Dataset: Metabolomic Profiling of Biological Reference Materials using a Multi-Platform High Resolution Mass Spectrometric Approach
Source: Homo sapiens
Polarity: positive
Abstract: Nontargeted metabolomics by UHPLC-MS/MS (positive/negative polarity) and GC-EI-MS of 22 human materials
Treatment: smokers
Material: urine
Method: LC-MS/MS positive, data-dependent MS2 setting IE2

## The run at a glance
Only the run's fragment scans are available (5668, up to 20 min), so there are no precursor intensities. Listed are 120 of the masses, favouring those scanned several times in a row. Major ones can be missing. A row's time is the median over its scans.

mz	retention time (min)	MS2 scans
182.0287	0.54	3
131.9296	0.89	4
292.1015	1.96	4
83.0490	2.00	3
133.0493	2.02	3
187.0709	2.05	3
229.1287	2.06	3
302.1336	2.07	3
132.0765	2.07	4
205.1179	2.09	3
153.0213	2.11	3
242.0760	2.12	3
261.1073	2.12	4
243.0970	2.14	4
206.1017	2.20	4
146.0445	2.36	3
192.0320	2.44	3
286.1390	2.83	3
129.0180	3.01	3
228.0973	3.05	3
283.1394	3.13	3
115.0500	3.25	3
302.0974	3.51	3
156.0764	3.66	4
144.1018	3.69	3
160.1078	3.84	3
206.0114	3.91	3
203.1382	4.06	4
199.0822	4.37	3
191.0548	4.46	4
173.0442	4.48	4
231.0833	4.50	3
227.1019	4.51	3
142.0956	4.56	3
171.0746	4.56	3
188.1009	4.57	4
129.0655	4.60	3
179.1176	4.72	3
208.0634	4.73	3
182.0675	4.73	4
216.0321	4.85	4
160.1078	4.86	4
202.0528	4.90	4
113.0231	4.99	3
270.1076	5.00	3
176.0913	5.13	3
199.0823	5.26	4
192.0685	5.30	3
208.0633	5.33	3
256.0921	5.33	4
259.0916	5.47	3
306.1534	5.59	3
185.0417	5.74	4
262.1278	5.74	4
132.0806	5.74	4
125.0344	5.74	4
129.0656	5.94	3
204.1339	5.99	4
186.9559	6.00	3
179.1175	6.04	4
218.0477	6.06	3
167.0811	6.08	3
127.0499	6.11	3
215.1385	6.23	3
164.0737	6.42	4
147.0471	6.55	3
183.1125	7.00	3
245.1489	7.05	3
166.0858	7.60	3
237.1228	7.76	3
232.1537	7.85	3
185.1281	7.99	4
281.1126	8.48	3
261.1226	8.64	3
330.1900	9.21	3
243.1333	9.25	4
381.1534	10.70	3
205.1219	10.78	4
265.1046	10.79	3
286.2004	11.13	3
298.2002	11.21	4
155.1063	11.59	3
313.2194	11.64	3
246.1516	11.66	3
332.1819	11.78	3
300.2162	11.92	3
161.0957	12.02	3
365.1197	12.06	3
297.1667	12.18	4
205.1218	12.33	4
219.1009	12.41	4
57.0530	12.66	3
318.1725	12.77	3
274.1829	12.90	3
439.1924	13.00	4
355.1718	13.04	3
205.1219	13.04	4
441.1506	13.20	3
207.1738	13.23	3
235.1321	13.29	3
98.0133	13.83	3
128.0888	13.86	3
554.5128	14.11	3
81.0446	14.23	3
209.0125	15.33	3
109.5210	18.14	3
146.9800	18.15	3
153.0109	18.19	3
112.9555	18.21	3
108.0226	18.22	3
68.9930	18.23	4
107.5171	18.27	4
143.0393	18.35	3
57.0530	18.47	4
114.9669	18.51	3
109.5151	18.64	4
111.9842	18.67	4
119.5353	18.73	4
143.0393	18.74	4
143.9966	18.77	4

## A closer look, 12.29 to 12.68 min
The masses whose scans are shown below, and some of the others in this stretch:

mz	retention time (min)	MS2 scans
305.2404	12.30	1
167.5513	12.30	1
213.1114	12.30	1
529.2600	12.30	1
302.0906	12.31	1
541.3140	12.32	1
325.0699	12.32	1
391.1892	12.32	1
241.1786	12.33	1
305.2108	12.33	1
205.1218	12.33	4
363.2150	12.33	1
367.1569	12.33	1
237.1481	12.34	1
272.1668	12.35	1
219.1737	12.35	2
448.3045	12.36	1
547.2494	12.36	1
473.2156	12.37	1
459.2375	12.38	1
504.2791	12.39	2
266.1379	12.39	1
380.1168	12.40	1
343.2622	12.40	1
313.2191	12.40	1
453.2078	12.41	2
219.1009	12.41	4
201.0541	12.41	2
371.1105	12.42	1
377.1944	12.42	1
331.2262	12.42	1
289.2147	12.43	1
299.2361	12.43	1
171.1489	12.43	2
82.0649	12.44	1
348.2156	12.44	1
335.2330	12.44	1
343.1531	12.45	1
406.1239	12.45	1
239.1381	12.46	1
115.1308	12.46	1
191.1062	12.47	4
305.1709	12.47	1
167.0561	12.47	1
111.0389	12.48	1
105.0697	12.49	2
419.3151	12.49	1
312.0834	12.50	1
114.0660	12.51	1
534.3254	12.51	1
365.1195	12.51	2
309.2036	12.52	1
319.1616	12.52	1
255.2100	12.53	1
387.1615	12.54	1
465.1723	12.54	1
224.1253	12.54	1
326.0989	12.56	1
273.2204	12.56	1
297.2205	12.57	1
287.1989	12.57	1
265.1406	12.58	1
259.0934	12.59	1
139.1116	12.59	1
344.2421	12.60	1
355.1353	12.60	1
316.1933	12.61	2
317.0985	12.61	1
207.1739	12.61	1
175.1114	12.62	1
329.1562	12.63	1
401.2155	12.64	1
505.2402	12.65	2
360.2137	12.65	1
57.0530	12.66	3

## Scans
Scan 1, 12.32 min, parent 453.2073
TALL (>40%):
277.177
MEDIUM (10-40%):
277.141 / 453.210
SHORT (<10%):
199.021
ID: Likely formula C21H34O9 ([M+Na]+, ion C21H34NaO9+).
Annotated peaks: 199.021 C6H8NaO6+ | 277.141 C14H22NaO4+ | 277.177 C15H26NaO3+ | 453.210 precursor

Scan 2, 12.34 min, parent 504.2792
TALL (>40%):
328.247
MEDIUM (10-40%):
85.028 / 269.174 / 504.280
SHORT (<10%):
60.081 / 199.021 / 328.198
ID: Neutral losses: C6H8O6 to 328.247. Small ions: 85.028 C4H5O2+. Possible markers: 85.028 (the acylcarnitine marker). No confident formula. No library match.

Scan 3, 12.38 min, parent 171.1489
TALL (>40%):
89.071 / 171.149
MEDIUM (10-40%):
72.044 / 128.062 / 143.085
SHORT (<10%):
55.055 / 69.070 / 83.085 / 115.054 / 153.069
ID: Tentatively 3-Cyclohexyl-1,1-dimethylurea, CN(C)C(=O)NC1CCCCC1 (C9H18N2O, [M+H]+). This scan alone may not settle the call.
Annotated peaks: 55.055 C4H7+ | 72.044 C3H6NO+ (loss of C6H13N) | 83.085 C6H11+ (loss of C3H8N2O) | 89.071 C3H9N2O+ (loss of C6H10) | 171.149 precursor
Possible structures for C9H18N2O [M+H]+ (probability): 3-Cyclohexyl-1,1-dimethylurea, CN(C)C(=O)NC1CCCCC1 0.52 | other 0.48

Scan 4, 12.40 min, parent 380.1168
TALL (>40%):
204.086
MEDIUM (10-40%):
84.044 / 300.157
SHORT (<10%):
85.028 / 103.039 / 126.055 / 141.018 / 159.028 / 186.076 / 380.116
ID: Neutral losses: C6H8O6 to 204.086. Small ions: 141.018 C6H5O4+, 126.055 C6H8NO2+, 103.039 C4H7O3+, 85.028 C4H5O2+, 84.044 C4H6NO+. Possible markers: 84.044 (glutamate or glutamine fragment). Ranked ion formulas (unconfirmed): C14H22NO11+ 0.24. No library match.

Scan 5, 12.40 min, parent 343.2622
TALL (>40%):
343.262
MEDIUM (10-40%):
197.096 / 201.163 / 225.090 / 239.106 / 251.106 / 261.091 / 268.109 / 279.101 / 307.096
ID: Ion formula probably C23H35O2+.

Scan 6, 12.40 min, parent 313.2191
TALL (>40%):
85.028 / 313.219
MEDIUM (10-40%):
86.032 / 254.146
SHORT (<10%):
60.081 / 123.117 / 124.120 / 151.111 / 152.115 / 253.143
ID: Neutral losses: C3H9N to 254.146. Small ions: 123.117 C9H15+, 85.028 C4H5O2+, 60.081 C3H10N+. Possible markers: 85.028 (the acylcarnitine marker). No confident formula. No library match.

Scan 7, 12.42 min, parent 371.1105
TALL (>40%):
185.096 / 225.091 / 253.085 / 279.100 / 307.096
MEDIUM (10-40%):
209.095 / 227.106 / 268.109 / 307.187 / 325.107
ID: Ion formula probably C20H19O7+.
Annotated peaks: 185.096 C13H13O+ | 209.095 C15H13O+ | 225.091 C15H13O2+ | 227.106 C15H15O2+ | 253.085 C16H13O3+ | 268.109 C17H16O3+• | 279.100 C18H15O3+ (loss of C2H4O4) | 307.096 C19H15O4+ (loss of CH2O2 + H2O) | 325.107 C19H17O5+ (loss of CH2O2)

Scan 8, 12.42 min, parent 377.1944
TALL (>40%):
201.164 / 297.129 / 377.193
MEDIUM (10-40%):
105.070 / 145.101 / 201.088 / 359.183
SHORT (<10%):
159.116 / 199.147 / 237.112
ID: Neutral losses: H2O to 359.183, C6H8O6 to 201.164. Small ions: 159.116 C12H15+, 145.101 C11H13+, 105.070 C8H9+. No confident formula. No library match.

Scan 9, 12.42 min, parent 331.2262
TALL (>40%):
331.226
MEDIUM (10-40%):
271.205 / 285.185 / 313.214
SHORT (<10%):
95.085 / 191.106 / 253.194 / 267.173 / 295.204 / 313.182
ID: Ion formula C21H31O3+; adduct and structure open.
Annotated peaks: 95.085 C7H11+ | 191.106 C12H15O2+ | 253.194 C19H25+ (loss of C2H6O3) | 271.205 C19H27O+ (loss of C2H4O2) | 285.185 C19H25O2+ (loss of C2H6O) | 295.204 C21H27O+ (loss of 2 H2O) | 331.226 precursor
Possible structures (probability): 16,17-Epoxypregnenolone, CC(=O)C12OC1CC1C3CC=C4CC(O)CCC4(C)C3CCC12C as [M+H]+ 0.16 | Dehydroepiandrosterone acetate, CC(=O)OC1CCC2(C)C(=CCC3C4CCC(=O)C4(C)CCC32)C1 as [M+H]+ 0.10 | Alfadolone, CC12CC(=O)C3C(CCC4CC(O)CCC43C)C1CCC2C(=O)CO as [M+H-H2O]+ 0.08 | CC(=O)C1(O)CCC2C3=CCC4CC(=O)CCC4(C)C3CCC21C as [M+H]+ 0.06 | CC(=O)C12CCC3C4CC(=C5CC(O)CCC5(C)C4CCC31C)O2 as [M+H]+ 0.05 | other 0.55

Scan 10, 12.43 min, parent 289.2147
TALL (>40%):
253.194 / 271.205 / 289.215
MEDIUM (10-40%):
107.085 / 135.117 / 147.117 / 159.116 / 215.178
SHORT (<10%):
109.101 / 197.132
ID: Ion formula C19H29O2+; adduct and structure open.
Annotated peaks: 107.085 C8H11+ | 109.101 C8H13+ | 135.117 C10H15+ | 147.117 C11H15+ | 159.116 C12H15+ | 215.178 C16H23+ (loss of C3H6O2) | 253.194 C19H25+ (loss of 2 H2O) | 271.205 C19H27O+ (loss of H2O) | 289.215 precursor

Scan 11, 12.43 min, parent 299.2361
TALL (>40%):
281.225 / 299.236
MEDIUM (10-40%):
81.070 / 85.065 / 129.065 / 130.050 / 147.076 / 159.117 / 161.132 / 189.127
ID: Level 2: pregnenolone | C21H32O2 | [M+H-H2O]+ | CC(=O)C1CCC2C3CC=C4CC(O)CCC4(C)C3CCC12C.
Annotated peaks: 81.070 C6H9+ | 85.065 C5H9O+ | 159.117 C12H15+ | 161.132 C12H17+ | 189.127 C13H17O+ | 281.225 C21H29+ (loss of H2O) | 299.236 precursor

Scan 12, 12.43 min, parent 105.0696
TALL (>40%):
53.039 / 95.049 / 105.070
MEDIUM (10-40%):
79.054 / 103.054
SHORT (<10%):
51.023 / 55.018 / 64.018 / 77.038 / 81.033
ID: Ion formula C8H9+; adduct and structure open.

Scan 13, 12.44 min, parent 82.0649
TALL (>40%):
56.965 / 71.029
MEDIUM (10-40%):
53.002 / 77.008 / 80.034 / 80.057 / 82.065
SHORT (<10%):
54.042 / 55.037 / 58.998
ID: Ion formula C5H8N+; adduct and structure open. Another ion of the same compound would help confirm this. Much of the strong signal is not assigned to this ion.

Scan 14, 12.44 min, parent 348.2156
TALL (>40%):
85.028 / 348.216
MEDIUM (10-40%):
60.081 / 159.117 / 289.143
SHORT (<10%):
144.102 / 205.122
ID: Ion formula C20H30NO4+; adduct and structure open. Class: Fatty Acyls.
Annotated peaks: 60.081 C3H10N+ | 85.028 C4H5O2+ | 159.117 C12H15+ | 205.122 C13H17O2+ | 289.143 C17H21O4+ (loss of C3H9N) | 348.216 precursor

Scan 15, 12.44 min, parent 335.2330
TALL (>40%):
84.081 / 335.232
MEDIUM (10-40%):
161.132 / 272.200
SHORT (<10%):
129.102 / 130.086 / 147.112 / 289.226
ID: Likely formula C19H30N2O3 ([M+H]+, ion C19H31N2O3+).
Annotated peaks: 84.081 C5H10N+ | 130.086 C6H12NO2+ | 147.112 C6H15N2O2+ | 161.132 C12H17+ | 272.200 C18H26NO+ (loss of CH5NO2) | 289.226 C18H29N2O+ (loss of CH2O2) | 335.232 precursor
Possible structures for C19H30N2O3 [M+H]+ (probability): CC(C)Cc1ccc(C(C)C(=O)NCCCCC(N)C(=O)O)cc1 0.06 | CC(C)Cc1ccc(C(C)C(=O)NC(CCCCN)C(=O)O)cc1 0.04 | other 0.90

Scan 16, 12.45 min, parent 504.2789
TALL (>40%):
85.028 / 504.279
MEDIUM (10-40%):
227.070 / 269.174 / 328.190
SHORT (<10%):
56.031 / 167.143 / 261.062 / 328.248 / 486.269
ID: Ion formula probably C24H42NO10+.
Annotated peaks: 85.028 C4H5O2+ | 167.143 C11H19O+ | 227.070 C14H11O3+ | 269.174 C15H25O4+ | 328.248 C18H34NO4+ | 486.269 C24H40NO9+ (loss of H2O) | 504.279 precursor

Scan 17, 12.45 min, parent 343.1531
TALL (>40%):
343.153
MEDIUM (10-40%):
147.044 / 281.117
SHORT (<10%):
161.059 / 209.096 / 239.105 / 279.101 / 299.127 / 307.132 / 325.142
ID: Ion formula C20H23O5+; adduct and structure open.
Annotated peaks: 147.044 C9H7O2+ | 161.059 C10H9O2+ | 209.096 C15H13O+ | 279.101 C18H15O3+ | 281.117 C18H17O3+ (loss of C2H6O2) | 299.127 C18H19O4+ (loss of C2H4O) | 307.132 C20H19O3+ (loss of 2 H2O) | 325.142 C20H21O4+ (loss of H2O) | 343.153 precursor

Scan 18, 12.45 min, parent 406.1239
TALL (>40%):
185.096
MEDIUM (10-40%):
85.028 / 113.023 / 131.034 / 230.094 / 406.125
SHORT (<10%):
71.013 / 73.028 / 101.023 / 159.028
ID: Small ions: 131.034 C5H7O4+, 113.023 C5H5O3+, 85.028 C4H5O2+, 73.028 C3H5O2+. No confident formula. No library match.

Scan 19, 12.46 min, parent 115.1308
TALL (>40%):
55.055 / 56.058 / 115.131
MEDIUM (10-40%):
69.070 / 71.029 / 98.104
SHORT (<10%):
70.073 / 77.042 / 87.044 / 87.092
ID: Ion formula probably C7H16N+. What was isolated is the M+1 isotope of that ion.

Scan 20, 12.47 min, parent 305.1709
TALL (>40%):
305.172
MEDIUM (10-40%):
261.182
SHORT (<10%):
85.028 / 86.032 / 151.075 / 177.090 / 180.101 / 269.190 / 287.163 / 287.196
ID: Neutral losses: CO2 to 261.182. Small ions: 85.028 C4H5O2+. No confident formula. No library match.

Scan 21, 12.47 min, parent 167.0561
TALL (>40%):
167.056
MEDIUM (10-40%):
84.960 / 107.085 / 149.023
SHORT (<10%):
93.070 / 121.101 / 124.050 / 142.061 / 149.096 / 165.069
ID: Likely formula C6H6N4O2 ([M+H]+, ion C6H7N4O2+).

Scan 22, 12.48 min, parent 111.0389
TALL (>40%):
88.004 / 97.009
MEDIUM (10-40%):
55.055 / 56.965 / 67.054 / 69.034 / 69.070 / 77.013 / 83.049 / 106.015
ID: No confident formula. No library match.

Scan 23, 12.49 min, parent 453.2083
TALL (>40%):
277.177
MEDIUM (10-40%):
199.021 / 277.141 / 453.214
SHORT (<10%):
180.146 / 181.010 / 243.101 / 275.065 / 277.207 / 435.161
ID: Likely formula C21H34O9 ([M+Na]+, ion C21H34NaO9+).
Annotated peaks: 199.021 C6H8NaO6+ | 277.141 C14H22NaO4+ | 277.177 C15H26NaO3+ | 453.214 precursor

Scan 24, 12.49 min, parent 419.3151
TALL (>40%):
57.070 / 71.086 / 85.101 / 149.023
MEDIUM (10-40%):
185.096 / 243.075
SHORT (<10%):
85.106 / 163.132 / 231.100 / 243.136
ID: Likely formula C26H42O4 ([M+H]+, ion C26H43O4+).
Annotated peaks: 57.070 C4H9+ | 71.086 C5H11+ | 85.101 C6H13+ | 149.023 C8H5O3+ | 163.132 C8H19O3+ | 185.096 C13H13O+

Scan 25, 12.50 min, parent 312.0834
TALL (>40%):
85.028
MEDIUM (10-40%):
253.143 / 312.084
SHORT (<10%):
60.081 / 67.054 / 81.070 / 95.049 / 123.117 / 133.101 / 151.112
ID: Ranked ion formulas (unconfirmed): C10H19NO8P+ 0.76. Top candidate: [M+H]+ of C10H18NO8P. Assuming C10H19NO8P+: peaks explained: 151.112 C10H15O+, 123.117 C9H15+, 85.028 C4H5O2+, 81.070 C6H9+, 60.081 C3H10N+. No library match.

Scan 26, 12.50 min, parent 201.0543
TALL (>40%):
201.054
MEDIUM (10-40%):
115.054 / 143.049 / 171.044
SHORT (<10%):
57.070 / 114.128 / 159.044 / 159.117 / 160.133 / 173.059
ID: Ion formula C12H9O3+; adduct and structure open.
Annotated peaks: 115.054 C9H7+ (loss of C3H2O3) | 143.049 C10H7O+ (loss of C2H2O2) | 159.044 C10H7O2+ (loss of C2H2O) | 171.044 C11H7O2+ (loss of CH2O) | 173.059 C11H9O2+ (loss of CO) | 201.054 precursor

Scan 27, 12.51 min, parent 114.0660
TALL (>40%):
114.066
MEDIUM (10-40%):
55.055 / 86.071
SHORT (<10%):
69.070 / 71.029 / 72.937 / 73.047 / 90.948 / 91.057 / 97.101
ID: Ion formula probably C4H8N3O+.

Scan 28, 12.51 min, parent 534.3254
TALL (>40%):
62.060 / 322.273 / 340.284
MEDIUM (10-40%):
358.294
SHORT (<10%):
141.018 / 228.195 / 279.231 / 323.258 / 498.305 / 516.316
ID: Likely formula C26H47NO10 ([M+H]+, ion C26H48NO10+).
Annotated peaks: 62.060 C2H8NO+ | 141.018 C6H5O4+ | 228.195 C13H26NO2+ | 279.231 C18H31O2+ | 322.273 C20H36NO2+ | 323.258 C20H35O3+ | 340.284 C20H38NO3+ | 358.294 C20H40NO4+ | 498.305 C26H44NO8+ (loss of 2 H2O) | 516.316 C26H46NO9+ (loss of H2O)

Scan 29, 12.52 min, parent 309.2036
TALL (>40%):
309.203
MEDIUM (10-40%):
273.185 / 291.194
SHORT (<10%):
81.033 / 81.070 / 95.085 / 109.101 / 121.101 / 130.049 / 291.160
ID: Small ions: 109.101 C8H13+, 95.085 C7H11+, 81.070 C6H9+, 81.033 C5H5O+. No confident formula. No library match.

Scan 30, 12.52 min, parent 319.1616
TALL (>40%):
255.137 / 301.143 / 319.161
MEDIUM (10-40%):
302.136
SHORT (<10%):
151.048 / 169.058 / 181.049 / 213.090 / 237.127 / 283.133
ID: Ion formula C15H24N2NaO4+; adduct and structure open. Another ion of the same compound would help confirm this.

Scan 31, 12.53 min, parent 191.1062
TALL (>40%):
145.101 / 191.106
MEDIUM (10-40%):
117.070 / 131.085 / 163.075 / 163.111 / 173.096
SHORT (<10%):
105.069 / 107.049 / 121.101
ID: Ion formula C12H15O2+; adduct and structure open.
Annotated peaks: 105.069 C8H9+ (loss of C4H6O2) | 107.049 C7H7O+ (loss of C5H8O) | 117.070 C9H9+ (loss of C3H6O2) | 121.101 C9H13+ (loss of C3H2O2) | 131.085 C10H11+ (loss of C2H4O2) | 145.101 C11H13+ (loss of CH2O2) | 163.075 C10H11O2+ (loss of C2H4) | 163.111 C11H15O+ (loss of CO) | 173.096 C12H13O+ (loss of H2O) | 191.106 precursor

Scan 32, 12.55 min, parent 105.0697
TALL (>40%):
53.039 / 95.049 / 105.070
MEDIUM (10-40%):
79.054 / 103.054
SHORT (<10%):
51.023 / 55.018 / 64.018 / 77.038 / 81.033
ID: Ion formula C8H9+; adduct and structure open.

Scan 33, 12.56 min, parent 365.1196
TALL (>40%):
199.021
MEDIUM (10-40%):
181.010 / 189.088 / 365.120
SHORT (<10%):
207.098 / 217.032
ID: Likely formula C16H22O8 ([M+Na]+, ion C16H22NaO8+).
Annotated peaks: 181.010 C6H6NaO5+ | 189.088 C10H14NaO2+ | 199.021 C6H8NaO6+ | 365.120 precursor

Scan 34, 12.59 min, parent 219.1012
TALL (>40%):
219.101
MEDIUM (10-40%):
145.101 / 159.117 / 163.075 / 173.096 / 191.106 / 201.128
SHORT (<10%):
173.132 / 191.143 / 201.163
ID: Ion formula C13H15O3+; adduct and structure open.
Annotated peaks: 145.101 C11H13+ (loss of C2H2O3) | 163.075 C10H11O2+ (loss of C3H4O) | 173.096 C12H13O+ (loss of CH2O2) | 191.106 C12H15O2+ (loss of CO) | 219.101 precursor

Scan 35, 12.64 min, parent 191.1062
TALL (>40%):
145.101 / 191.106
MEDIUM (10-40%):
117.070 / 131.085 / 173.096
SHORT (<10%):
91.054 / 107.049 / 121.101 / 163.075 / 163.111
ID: Ion formula C12H15O2+; adduct and structure open.
Annotated peaks: 91.054 C7H7+ | 107.049 C7H7O+ (loss of C5H8O) | 117.070 C9H9+ (loss of C3H6O2) | 121.101 C9H13+ (loss of C3H2O2) | 131.085 C10H11+ (loss of C2H4O2) | 145.101 C11H13+ (loss of CH2O2) | 163.075 C10H11O2+ (loss of C2H4) | 163.111 C11H15O+ (loss of CO) | 173.096 C12H13O+ (loss of H2O) | 191.106 precursor

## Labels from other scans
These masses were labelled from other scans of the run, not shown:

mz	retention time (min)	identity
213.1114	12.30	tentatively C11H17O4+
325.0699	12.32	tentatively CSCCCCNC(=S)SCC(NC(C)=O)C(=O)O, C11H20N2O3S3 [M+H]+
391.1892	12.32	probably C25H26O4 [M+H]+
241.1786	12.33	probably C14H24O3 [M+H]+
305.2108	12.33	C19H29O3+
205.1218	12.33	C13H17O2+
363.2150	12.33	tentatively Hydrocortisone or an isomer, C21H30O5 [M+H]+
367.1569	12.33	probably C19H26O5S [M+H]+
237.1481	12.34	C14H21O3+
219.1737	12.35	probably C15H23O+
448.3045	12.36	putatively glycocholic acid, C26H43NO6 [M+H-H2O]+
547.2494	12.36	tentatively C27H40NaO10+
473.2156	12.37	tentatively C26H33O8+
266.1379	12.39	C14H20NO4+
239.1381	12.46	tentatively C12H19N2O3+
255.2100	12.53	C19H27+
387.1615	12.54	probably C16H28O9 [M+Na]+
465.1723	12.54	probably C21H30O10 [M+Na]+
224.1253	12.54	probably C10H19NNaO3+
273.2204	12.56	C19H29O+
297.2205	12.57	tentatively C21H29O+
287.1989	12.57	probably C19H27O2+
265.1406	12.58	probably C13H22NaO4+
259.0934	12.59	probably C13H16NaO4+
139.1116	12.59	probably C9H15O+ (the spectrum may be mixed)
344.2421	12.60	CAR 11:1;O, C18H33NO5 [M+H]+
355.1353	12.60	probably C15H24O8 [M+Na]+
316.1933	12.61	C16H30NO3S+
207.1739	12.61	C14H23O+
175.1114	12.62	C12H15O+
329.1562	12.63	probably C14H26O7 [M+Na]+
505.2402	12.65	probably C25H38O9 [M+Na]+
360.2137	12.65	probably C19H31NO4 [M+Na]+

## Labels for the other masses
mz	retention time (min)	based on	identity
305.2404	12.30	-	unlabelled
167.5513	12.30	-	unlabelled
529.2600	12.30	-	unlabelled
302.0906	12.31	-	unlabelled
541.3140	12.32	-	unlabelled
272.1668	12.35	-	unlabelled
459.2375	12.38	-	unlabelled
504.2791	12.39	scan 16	tentatively C24H42NO10+
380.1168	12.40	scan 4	unlabelled
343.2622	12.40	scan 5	tentatively C23H35O2+
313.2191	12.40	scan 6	unlabelled
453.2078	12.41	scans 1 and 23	probably C21H34O9 [M+Na]+
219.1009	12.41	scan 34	C13H15O3+
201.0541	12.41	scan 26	C12H9O3+
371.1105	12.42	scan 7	tentatively C20H19O7+
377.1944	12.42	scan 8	unlabelled
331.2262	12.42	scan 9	C21H31O3+
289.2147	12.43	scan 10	C19H29O2+
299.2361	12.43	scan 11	putatively pregnenolone, C21H32O2 [M+H-H2O]+
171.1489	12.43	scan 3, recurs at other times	tentatively 3-Cyclohexyl-1,1-dimethylurea, C9H18N2O [M+H]+ (perhaps background, or a peak's tail)
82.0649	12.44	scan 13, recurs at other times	probably C5H8N+ (the spectrum may be mixed) (perhaps background, or a peak's tail)
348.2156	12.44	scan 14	C20H30NO4+
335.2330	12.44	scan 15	probably C19H30N2O3 [M+H]+
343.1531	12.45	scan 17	C20H23O5+
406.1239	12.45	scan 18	unlabelled
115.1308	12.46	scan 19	perhaps an isotope peak of C7H16N+
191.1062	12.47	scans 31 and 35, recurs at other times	C12H15O2+ (perhaps background, or a peak's tail)
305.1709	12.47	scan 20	unlabelled
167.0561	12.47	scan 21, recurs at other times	probably C6H6N4O2 [M+H]+ (perhaps background, or a peak's tail)
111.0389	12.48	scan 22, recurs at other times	unlabelled (perhaps background, or a peak's tail)
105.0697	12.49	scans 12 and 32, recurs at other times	probably C8H9+ (perhaps background, or a peak's tail)
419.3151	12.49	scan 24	probably C26H42O4 [M+H]+
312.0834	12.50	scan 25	unlabelled
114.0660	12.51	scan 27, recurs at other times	tentatively C4H8N3O+ (perhaps background, or a peak's tail)
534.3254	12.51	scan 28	probably C26H47NO10 [M+H]+
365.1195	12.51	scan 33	probably C16H22O8 [M+Na]+
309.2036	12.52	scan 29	unlabelled
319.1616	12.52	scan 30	probably C15H24N2NaO4+
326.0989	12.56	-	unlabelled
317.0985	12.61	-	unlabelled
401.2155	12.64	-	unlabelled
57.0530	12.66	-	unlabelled